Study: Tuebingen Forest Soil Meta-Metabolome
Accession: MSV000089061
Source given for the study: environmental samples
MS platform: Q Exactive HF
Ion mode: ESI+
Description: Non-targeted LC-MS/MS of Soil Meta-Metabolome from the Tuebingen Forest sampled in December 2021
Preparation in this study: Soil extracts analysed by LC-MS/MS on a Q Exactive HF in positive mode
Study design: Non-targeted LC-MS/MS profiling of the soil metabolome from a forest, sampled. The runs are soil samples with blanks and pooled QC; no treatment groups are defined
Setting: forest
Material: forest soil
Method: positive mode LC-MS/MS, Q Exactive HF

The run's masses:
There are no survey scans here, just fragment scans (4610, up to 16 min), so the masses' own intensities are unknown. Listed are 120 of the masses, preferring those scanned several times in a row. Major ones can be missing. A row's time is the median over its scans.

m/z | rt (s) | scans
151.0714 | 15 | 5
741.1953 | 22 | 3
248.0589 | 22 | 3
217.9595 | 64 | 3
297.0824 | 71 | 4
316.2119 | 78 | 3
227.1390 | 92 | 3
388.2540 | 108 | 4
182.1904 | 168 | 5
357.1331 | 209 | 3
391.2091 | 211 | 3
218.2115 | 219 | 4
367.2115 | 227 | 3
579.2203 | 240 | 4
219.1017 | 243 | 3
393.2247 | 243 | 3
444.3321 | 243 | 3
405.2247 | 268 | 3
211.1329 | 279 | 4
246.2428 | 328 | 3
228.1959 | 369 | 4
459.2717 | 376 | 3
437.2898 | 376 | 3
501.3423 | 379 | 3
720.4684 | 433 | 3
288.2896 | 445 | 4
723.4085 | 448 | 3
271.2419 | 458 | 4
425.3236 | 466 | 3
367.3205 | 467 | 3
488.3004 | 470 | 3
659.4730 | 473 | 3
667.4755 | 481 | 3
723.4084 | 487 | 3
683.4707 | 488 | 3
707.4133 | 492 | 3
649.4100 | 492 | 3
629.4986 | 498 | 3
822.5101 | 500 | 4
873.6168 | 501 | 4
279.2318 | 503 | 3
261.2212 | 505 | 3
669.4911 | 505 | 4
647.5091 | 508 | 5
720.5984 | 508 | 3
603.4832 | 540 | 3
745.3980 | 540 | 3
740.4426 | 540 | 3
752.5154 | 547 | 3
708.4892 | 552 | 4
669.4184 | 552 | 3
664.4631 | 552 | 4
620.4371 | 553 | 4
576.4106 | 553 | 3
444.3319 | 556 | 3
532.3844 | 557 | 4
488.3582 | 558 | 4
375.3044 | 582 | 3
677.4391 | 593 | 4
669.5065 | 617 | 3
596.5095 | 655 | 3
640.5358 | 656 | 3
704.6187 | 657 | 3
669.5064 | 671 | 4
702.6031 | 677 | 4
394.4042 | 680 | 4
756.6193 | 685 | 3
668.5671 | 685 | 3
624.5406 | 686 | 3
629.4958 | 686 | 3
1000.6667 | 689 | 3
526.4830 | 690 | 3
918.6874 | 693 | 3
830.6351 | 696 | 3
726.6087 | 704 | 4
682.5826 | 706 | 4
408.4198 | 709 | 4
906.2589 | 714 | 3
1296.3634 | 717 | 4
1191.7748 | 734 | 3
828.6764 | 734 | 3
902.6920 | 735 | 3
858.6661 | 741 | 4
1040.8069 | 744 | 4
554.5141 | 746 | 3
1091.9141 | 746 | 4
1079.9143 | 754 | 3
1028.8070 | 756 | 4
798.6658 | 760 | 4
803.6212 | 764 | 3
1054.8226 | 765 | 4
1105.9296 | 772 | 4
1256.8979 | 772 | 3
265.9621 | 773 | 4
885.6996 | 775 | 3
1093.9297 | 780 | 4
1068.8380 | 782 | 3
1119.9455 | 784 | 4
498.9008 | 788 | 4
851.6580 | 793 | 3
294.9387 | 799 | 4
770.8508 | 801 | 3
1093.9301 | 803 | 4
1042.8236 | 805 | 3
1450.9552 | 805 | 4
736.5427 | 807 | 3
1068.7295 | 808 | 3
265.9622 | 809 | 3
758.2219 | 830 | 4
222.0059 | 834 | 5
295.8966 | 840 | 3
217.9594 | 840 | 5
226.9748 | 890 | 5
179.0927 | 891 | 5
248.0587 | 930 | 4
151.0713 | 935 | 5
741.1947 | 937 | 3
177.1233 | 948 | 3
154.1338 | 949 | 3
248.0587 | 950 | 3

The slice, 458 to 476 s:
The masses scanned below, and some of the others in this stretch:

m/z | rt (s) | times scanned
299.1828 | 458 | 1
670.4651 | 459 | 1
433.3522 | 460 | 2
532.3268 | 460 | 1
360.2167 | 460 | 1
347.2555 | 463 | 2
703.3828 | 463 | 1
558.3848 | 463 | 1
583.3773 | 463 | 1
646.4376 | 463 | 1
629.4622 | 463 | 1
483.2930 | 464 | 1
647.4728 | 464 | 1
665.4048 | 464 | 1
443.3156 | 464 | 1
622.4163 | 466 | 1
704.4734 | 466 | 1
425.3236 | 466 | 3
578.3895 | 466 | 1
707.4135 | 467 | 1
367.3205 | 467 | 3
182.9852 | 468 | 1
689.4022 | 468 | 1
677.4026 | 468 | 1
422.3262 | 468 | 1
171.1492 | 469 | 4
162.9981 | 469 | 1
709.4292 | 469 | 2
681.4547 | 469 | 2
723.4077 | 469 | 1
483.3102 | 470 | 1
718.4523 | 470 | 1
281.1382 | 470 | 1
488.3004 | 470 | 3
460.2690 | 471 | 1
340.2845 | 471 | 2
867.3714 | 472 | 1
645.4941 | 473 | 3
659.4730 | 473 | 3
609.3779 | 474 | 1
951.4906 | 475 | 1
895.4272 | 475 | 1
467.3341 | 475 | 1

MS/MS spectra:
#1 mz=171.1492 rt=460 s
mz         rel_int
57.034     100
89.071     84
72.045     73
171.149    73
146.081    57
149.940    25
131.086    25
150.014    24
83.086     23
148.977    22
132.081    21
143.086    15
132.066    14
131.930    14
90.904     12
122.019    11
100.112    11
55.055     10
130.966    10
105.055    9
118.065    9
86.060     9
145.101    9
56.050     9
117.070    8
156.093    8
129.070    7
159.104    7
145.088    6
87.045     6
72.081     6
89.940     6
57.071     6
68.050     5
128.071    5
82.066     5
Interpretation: Likely formula C9H18N2O ([M+H]+, ion C9H19N2O+).
Peak formulas, by exact mass:
- m/z 55.055 C4H7+
- m/z 56.050 C3H6N+
- m/z 57.034 C3H5O+
- m/z 57.071 C4H9+
- m/z 68.050 C4H6N+
- m/z 72.045 C3H6NO+ (loss of C6H13N)
- m/z 72.081 C4H10N+ (loss of C5H9NO)
- m/z 82.066 C5H8N+ (loss of C4H11NO)
- m/z 83.086 C6H11+ (loss of C3H8N2O)
- m/z 86.060 C4H8NO+ (loss of C5H11N)
- m/z 89.071 C3H9N2O+ (loss of C6H10)
- m/z 100.112 C6H14N+ (loss of C3H5NO)
- m/z 171.149 C9H19N2O+ (precursor)

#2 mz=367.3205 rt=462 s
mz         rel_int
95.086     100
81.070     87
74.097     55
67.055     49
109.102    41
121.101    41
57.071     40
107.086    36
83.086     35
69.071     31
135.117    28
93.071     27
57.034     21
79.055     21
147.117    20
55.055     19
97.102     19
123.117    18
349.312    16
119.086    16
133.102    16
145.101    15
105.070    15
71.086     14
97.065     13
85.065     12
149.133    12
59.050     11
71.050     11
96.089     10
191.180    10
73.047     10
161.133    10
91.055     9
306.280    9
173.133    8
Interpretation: Composition C23H43O3+; not identified further.
Peak formulas, by exact mass:
- m/z 55.055 C4H7+
- m/z 57.034 C3H5O+
- m/z 57.071 C4H9+
- m/z 59.050 C3H7O+
- m/z 67.055 C5H7+
- m/z 69.071 C5H9+
- m/z 71.050 C4H7O+
- m/z 71.086 C5H11+
- m/z 79.055 C6H7+
- m/z 81.070 C6H9+
- m/z 83.086 C6H11+
- m/z 85.065 C5H9O+
- m/z 91.055 C7H7+
- m/z 93.071 C7H9+
- m/z 95.086 C7H11+
- m/z 97.065 C6H9O+
- m/z 97.102 C7H13+
- m/z 105.070 C8H9+
- m/z 107.086 C8H11+
- m/z 109.102 C8H13+
- m/z 119.086 C9H11+
- m/z 149.133 C11H17+
- m/z 161.133 C12H17+
- m/z 173.133 C13H17+
- m/z 191.180 C14H23+

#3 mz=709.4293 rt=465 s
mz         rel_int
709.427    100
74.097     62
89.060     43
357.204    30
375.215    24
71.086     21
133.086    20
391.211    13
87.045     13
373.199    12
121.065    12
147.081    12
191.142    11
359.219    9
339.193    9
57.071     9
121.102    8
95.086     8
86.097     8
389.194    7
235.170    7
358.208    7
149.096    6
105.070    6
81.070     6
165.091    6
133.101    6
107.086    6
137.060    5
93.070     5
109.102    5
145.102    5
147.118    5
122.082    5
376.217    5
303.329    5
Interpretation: Fragments with one fitting formula: 149.096 C10H13O+, 121.065 C8H9O+, 109.102 C8H13+, 107.086 C8H11+, 105.070 C8H9+, 95.086 C7H11+, 93.070 C7H9+, 89.060 C4H9O2+, 87.045 C4H7O2+, 86.097 C5H12N+, 81.070 C6H9+, 71.086 C5H11+. Often a marker: 89.060 (polyethylene glycol unit); isomers are possible. No confident formula. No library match.

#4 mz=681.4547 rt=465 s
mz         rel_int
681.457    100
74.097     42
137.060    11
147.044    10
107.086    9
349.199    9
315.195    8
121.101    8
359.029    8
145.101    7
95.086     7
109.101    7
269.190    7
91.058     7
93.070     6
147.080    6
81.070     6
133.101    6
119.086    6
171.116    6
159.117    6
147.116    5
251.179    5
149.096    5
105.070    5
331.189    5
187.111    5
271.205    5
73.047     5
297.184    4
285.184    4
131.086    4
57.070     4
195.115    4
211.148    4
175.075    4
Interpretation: Fragments with one fitting formula: 149.096 C10H13O+, 137.060 C8H9O2+, 131.086 C10H11+, 119.086 C9H11+, 109.101 C8H13+, 107.086 C8H11+, 105.070 C8H9+, 95.086 C7H11+, 93.070 C7H9+, 81.070 C6H9+. No confident formula. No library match.

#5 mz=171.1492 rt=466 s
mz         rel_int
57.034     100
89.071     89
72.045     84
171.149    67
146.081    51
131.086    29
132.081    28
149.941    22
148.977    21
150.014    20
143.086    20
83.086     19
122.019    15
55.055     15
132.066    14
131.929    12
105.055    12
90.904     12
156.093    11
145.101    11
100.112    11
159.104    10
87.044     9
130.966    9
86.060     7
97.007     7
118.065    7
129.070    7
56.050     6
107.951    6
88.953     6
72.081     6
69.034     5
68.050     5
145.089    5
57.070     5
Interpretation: Likely formula C9H18N2O ([M+H]+, ion C9H19N2O+).
Peak formulas, by exact mass:
- m/z 55.055 C4H7+
- m/z 56.050 C3H6N+
- m/z 57.034 C3H5O+
- m/z 57.070 C4H9+
- m/z 68.050 C4H6N+
- m/z 69.034 C4H5O+
- m/z 72.045 C3H6NO+ (loss of C6H13N)
- m/z 72.081 C4H10N+ (loss of C5H9NO)
- m/z 83.086 C6H11+ (loss of C3H8N2O)
- m/z 86.060 C4H8NO+ (loss of C5H11N)
- m/z 89.071 C3H9N2O+ (loss of C6H10)
- m/z 100.112 C6H14N+ (loss of C3H5NO)
- m/z 171.149 C9H19N2O+ (precursor)

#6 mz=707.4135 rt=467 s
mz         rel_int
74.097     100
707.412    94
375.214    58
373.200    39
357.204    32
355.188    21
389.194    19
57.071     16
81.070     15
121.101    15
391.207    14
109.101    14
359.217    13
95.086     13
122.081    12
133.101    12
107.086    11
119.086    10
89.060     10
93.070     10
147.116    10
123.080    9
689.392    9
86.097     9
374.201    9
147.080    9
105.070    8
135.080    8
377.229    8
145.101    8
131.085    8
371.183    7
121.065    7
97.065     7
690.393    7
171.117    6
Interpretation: Likely formula C40H60O9 ([M+Na]+, ion C40H60NaO9+).
Peak formulas, by exact mass:
- m/z 57.071 C4H9+
- m/z 81.070 C6H9+
- m/z 93.070 C7H9+
- m/z 95.086 C7H11+
- m/z 97.065 C6H9O+
- m/z 105.070 C8H9+
- m/z 107.086 C8H11+
- m/z 109.101 C8H13+
- m/z 119.086 C9H11+
- m/z 121.065 C8H9O+
- m/z 123.080 C8H11O+
- m/z 131.085 C10H11+
- m/z 135.080 C9H11O+
- m/z 147.080 C10H11O+
- m/z 171.117 C13H15+
- m/z 355.188 C20H28NaO4+
- m/z 357.204 C20H30NaO4+
- m/z 371.183 C20H28NaO5+
- m/z 373.200 C20H30NaO5+
- m/z 375.214 C20H32NaO5+
- m/z 389.194 C20H30NaO6+
- m/z 707.412 C40H60NaO9+ (precursor)

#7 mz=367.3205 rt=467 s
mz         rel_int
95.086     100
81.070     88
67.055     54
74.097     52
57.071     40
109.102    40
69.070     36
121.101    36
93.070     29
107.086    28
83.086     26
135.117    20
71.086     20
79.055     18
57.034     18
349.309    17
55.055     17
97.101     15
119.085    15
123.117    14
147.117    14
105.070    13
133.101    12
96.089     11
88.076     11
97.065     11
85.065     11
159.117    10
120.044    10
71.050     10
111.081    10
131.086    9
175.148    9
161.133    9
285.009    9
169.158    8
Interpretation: Composition C23H43O3+; not identified further.
Peak formulas, by exact mass:
- m/z 55.055 C4H7+
- m/z 57.034 C3H5O+
- m/z 57.071 C4H9+
- m/z 67.055 C5H7+
- m/z 69.070 C5H9+
- m/z 71.050 C4H7O+
- m/z 71.086 C5H11+
- m/z 79.055 C6H7+
- m/z 81.070 C6H9+
- m/z 83.086 C6H11+
- m/z 85.065 C5H9O+
- m/z 93.070 C7H9+
- m/z 95.086 C7H11+
- m/z 97.065 C6H9O+
- m/z 97.101 C7H13+
- m/z 105.070 C8H9+
- m/z 107.086 C8H11+
- m/z 109.102 C8H13+
- m/z 111.081 C7H11O+
- m/z 119.085 C9H11+
- m/z 131.086 C10H11+
- m/z 161.133 C12H17+
- m/z 175.148 C13H19+

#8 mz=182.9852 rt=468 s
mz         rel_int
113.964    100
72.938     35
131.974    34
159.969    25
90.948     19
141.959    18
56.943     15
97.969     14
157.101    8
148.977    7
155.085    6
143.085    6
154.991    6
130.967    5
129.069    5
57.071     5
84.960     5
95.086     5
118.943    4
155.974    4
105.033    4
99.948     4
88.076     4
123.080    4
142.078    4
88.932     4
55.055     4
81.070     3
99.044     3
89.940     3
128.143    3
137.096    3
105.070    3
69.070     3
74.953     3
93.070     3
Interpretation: Reads as inorganic or metal-containing ion.

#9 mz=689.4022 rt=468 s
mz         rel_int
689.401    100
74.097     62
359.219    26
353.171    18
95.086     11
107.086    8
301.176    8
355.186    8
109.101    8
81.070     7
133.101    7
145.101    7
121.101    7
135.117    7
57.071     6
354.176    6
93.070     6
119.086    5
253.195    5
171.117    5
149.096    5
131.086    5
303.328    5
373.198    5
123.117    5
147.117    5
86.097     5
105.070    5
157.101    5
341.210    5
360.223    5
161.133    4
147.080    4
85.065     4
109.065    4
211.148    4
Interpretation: Tentative composition C40H58NaO8+. Another ion of the same compound would help confirm this.

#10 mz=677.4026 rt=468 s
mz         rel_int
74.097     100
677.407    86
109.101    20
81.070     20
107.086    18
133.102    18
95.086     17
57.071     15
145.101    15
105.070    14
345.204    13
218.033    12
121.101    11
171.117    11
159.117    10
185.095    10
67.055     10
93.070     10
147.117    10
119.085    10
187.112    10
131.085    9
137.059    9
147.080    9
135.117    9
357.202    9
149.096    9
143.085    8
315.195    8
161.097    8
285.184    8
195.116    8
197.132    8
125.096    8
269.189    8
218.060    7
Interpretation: Fragments with one fitting formula: 171.117 C13H15+, 149.096 C10H13O+, 147.080 C10H11O+, 143.085 C11H11+, 125.096 C8H13O+, 119.085 C9H11+, 109.101 C8H13+, 107.086 C8H11+, 105.070 C8H9+, 95.086 C7H11+, 93.070 C7H9+, 67.055 C5H7+. No confident formula. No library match.

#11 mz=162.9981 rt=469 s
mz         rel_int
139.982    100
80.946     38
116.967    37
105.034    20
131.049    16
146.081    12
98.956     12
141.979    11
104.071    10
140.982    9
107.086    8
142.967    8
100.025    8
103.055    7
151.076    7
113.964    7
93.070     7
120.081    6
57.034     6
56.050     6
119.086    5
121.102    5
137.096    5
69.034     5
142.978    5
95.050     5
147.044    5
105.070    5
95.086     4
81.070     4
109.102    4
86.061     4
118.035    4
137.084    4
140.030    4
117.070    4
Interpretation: Reads as inorganic or metal-containing ion. A better scan would help confirm this.

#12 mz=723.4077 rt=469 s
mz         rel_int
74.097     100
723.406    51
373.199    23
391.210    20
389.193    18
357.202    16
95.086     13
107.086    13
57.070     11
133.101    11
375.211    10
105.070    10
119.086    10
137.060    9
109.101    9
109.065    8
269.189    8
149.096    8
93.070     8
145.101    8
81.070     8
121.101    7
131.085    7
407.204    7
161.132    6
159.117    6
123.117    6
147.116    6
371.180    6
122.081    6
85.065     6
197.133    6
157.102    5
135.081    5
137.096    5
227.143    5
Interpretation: Likely formula C20H30O5 ([2M+Na]+, ion C40H60NaO10+). Another ion of the same compound would help confirm this.
Peak formulas, by exact mass:
- m/z 57.070 C4H9+
- m/z 81.070 C6H9+
- m/z 85.065 C5H9O+
- m/z 93.070 C7H9+
- m/z 95.086 C7H11+
- m/z 105.070 C8H9+
- m/z 107.086 C8H11+
- m/z 109.065 C7H9O+
- m/z 109.101 C8H13+
- m/z 119.086 C9H11+
- m/z 131.085 C10H11+
- m/z 135.081 C9H11O+
- m/z 137.060 C8H9O2+
- m/z 137.096 C9H13O+
- m/z 149.096 C10H13O+
- m/z 157.102 C12H13+
- m/z 197.133 C15H17+
- m/z 227.143 C16H19O+
- m/z 269.189 C19H25O+
- m/z 371.180 C29H23+
- m/z 373.199 C20H30NaO5+
- m/z 375.211 C29H27+
- m/z 389.193 C20H30NaO6+
- m/z 391.210 C20H32NaO6+
- m/z 407.204 C20H32NaO7+
- m/z 723.406 C40H60NaO10+ (precursor)

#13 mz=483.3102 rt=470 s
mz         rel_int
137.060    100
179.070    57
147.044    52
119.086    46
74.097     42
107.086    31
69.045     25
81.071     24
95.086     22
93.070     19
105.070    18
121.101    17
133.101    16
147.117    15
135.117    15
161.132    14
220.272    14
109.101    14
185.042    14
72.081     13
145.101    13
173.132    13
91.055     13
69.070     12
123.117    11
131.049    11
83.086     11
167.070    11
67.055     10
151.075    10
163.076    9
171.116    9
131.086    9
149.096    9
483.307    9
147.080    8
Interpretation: Tentative composition C30H43O5+. Another ion of the same compound would help confirm this.
Peak formulas, by exact mass:
- m/z 67.055 C5H7+
- m/z 69.070 C5H9+
- m/z 81.071 C6H9+
- m/z 83.086 C6H11+
- m/z 91.055 C7H7+
- m/z 93.070 C7H9+
- m/z 95.086 C7H11+
- m/z 105.070 C8H9+
- m/z 107.086 C8H11+
- m/z 109.101 C8H13+
- m/z 119.086 C9H11+
- m/z 131.049 C9H7O+
- m/z 131.086 C10H11+
- m/z 137.060 C8H9O2+
- m/z 147.044 C9H7O2+
- m/z 147.080 C10H11O+
- m/z 149.096 C10H13O+
- m/z 151.075 C9H11O2+
- m/z 161.132 C12H17+
- m/z 163.076 C10H11O2+
- m/z 167.070 C9H11O3+
- m/z 173.132 C13H17+
- m/z 179.070 C10H11O3+
- m/z 483.307 C30H43O5+ (precursor)

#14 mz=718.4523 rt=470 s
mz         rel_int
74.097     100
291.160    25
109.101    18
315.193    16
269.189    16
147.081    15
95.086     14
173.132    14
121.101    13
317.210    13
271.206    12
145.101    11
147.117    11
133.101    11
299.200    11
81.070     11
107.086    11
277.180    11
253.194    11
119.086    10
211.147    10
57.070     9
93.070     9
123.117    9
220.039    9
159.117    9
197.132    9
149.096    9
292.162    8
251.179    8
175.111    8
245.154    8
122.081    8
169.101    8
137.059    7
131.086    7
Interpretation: Elutes with scan 12, and together they fit one molecule, C20H30O5, as [2M+Na]+ there and [2M+NH4]+ here. From this scan alone: Fragments with one fitting formula: 173.132 C13H17+, 169.101 C13H13+, 149.096 C10H13O+, 131.086 C10H11+, 122.081 C4H12NO3+, 119.086 C9H11+, 109.101 C8H13+, 107.086 C8H11+, 95.086 C7H11+, 93.070 C7H9+, 81.070 C6H9+. No confident formula. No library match.

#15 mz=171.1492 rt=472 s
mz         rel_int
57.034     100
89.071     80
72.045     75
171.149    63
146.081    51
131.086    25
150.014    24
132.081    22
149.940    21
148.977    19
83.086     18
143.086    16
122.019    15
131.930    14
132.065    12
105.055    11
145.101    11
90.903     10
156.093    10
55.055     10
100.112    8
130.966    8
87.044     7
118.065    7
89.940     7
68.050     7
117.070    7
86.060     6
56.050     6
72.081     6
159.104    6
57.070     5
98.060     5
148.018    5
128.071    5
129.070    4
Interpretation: Likely formula C9H18N2O ([M+H]+, ion C9H19N2O+).
Peak formulas, by exact mass:
- m/z 55.055 C4H7+
- m/z 56.050 C3H6N+
- m/z 57.034 C3H5O+
- m/z 57.070 C4H9+
- m/z 68.050 C4H6N+
- m/z 72.045 C3H6NO+ (loss of C6H13N)
- m/z 72.081 C4H10N+ (loss of C5H9NO)
- m/z 83.086 C6H11+ (loss of C3H8N2O)
- m/z 86.060 C4H8NO+ (loss of C5H11N)
- m/z 89.071 C3H9N2O+ (loss of C6H10)
- m/z 98.060 C5H8NO+ (loss of C4H11N)
- m/z 100.112 C6H14N+ (loss of C3H5NO)
- m/z 171.149 C9H19N2O+ (precursor)

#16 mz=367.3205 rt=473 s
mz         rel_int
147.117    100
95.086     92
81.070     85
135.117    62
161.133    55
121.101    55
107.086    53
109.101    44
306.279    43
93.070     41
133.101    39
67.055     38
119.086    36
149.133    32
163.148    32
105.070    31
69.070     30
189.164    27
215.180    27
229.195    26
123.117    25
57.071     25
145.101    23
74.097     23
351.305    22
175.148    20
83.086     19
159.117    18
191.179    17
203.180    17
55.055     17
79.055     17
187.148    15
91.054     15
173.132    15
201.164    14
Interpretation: Tentative composition C23H43O3+.
Peak formulas, by exact mass:
- m/z 55.055 C4H7+
- m/z 57.071 C4H9+
- m/z 67.055 C5H7+
- m/z 69.070 C5H9+
- m/z 79.055 C6H7+
- m/z 81.070 C6H9+
- m/z 83.086 C6H11+
- m/z 91.054 C7H7+
- m/z 93.070 C7H9+
- m/z 95.086 C7H11+
- m/z 105.070 C8H9+
- m/z 107.086 C8H11+
- m/z 109.101 C8H13+
- m/z 119.086 C9H11+
- m/z 149.133 C11H17+
- m/z 161.133 C12H17+
- m/z 163.148 C12H19+
- m/z 173.132 C13H17+
- m/z 175.148 C13H19+
- m/z 187.148 C14H19+
- m/z 189.164 C14H21+
- m/z 191.179 C14H23+
- m/z 201.164 C15H21+

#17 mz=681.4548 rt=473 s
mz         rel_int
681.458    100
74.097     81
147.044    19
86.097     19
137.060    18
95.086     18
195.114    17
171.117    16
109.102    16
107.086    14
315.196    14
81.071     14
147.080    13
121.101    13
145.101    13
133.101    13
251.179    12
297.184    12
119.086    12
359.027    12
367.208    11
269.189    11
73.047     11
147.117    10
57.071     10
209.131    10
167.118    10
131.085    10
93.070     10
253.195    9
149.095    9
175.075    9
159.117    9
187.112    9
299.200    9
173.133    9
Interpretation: Fragments with one fitting formula: 173.133 C13H17+, 171.117 C13H15+, 167.118 C9H15N2O+, 131.085 C10H11+, 119.086 C9H11+, 109.102 C8H13+, 107.086 C8H11+, 95.086 C7H11+, 93.070 C7H9+, 86.097 C5H12N+. Often a marker: 86.097 (leucine or isoleucine immonium); isomers are possible. No confident formula. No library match.

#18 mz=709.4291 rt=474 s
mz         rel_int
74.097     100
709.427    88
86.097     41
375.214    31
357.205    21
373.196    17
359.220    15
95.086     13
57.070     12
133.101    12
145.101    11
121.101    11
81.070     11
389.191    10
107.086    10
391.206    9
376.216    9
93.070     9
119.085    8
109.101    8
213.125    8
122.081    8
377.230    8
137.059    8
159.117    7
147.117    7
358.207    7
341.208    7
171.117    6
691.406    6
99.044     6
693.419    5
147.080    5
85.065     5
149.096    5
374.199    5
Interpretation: Fragments with one fitting formula: 171.117 C13H15+, 149.096 C10H13O+, 147.080 C10H11O+, 122.081 C4H12NO3+, 119.085 C9H11+, 109.101 C8H13+, 107.086 C8H11+, 99.044 C5H7O2+, 95.086 C7H11+, 93.070 C7H9+, 86.097 C5H12N+, 85.065 C5H9O+, 81.070 C6H9+, 57.070 C4H9+. Often a marker: 86.097 (leucine or isoleucine immonium); isomers are possible. No confident formula. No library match.

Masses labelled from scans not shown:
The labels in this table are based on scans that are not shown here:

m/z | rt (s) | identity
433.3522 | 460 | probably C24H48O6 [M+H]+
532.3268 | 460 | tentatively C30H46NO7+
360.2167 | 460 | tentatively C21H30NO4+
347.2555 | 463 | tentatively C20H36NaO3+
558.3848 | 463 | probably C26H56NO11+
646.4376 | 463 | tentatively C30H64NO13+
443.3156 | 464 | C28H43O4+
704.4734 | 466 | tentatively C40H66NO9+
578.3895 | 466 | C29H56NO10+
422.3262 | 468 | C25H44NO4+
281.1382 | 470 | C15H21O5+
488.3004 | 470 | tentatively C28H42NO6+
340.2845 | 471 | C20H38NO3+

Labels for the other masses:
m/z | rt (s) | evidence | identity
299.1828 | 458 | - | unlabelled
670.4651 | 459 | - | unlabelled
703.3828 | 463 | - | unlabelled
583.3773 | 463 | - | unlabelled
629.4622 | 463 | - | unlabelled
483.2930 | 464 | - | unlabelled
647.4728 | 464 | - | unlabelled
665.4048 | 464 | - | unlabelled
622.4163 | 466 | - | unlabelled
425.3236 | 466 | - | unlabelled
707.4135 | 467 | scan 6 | probably C40H60O9 [M+Na]+
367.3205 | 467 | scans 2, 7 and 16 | C23H43O3+
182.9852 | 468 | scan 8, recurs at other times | probably an inorganic or metal-containing ion (perhaps background, or a peak's tail)
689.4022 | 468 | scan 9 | tentatively C40H58NaO8+
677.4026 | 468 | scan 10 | unlabelled
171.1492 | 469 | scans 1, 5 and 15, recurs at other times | probably C9H18N2O [M+H]+ (perhaps background, or a peak's tail)
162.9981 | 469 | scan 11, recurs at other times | probably an inorganic or metal-containing ion (perhaps background, or a peak's tail)
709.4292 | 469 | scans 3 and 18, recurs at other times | unlabelled (perhaps background, or a peak's tail)
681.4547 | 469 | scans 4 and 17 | unlabelled
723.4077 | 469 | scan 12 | probably C20H30O5 [2M+Na]+
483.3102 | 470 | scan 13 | tentatively C30H43O5+
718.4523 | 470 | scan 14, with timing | probably [2M+NH4]+ of the molecule that gives 723.4077 (C20H30O5)
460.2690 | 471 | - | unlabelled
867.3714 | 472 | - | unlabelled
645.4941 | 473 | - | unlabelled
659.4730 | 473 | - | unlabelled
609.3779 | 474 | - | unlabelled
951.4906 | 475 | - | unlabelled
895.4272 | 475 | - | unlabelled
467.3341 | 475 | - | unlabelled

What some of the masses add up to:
- At 469 s, 2 masses probably come from one molecule, C20H30O5: 723.4077 [2M+Na]+ and 718.4523 [2M+NH4]+.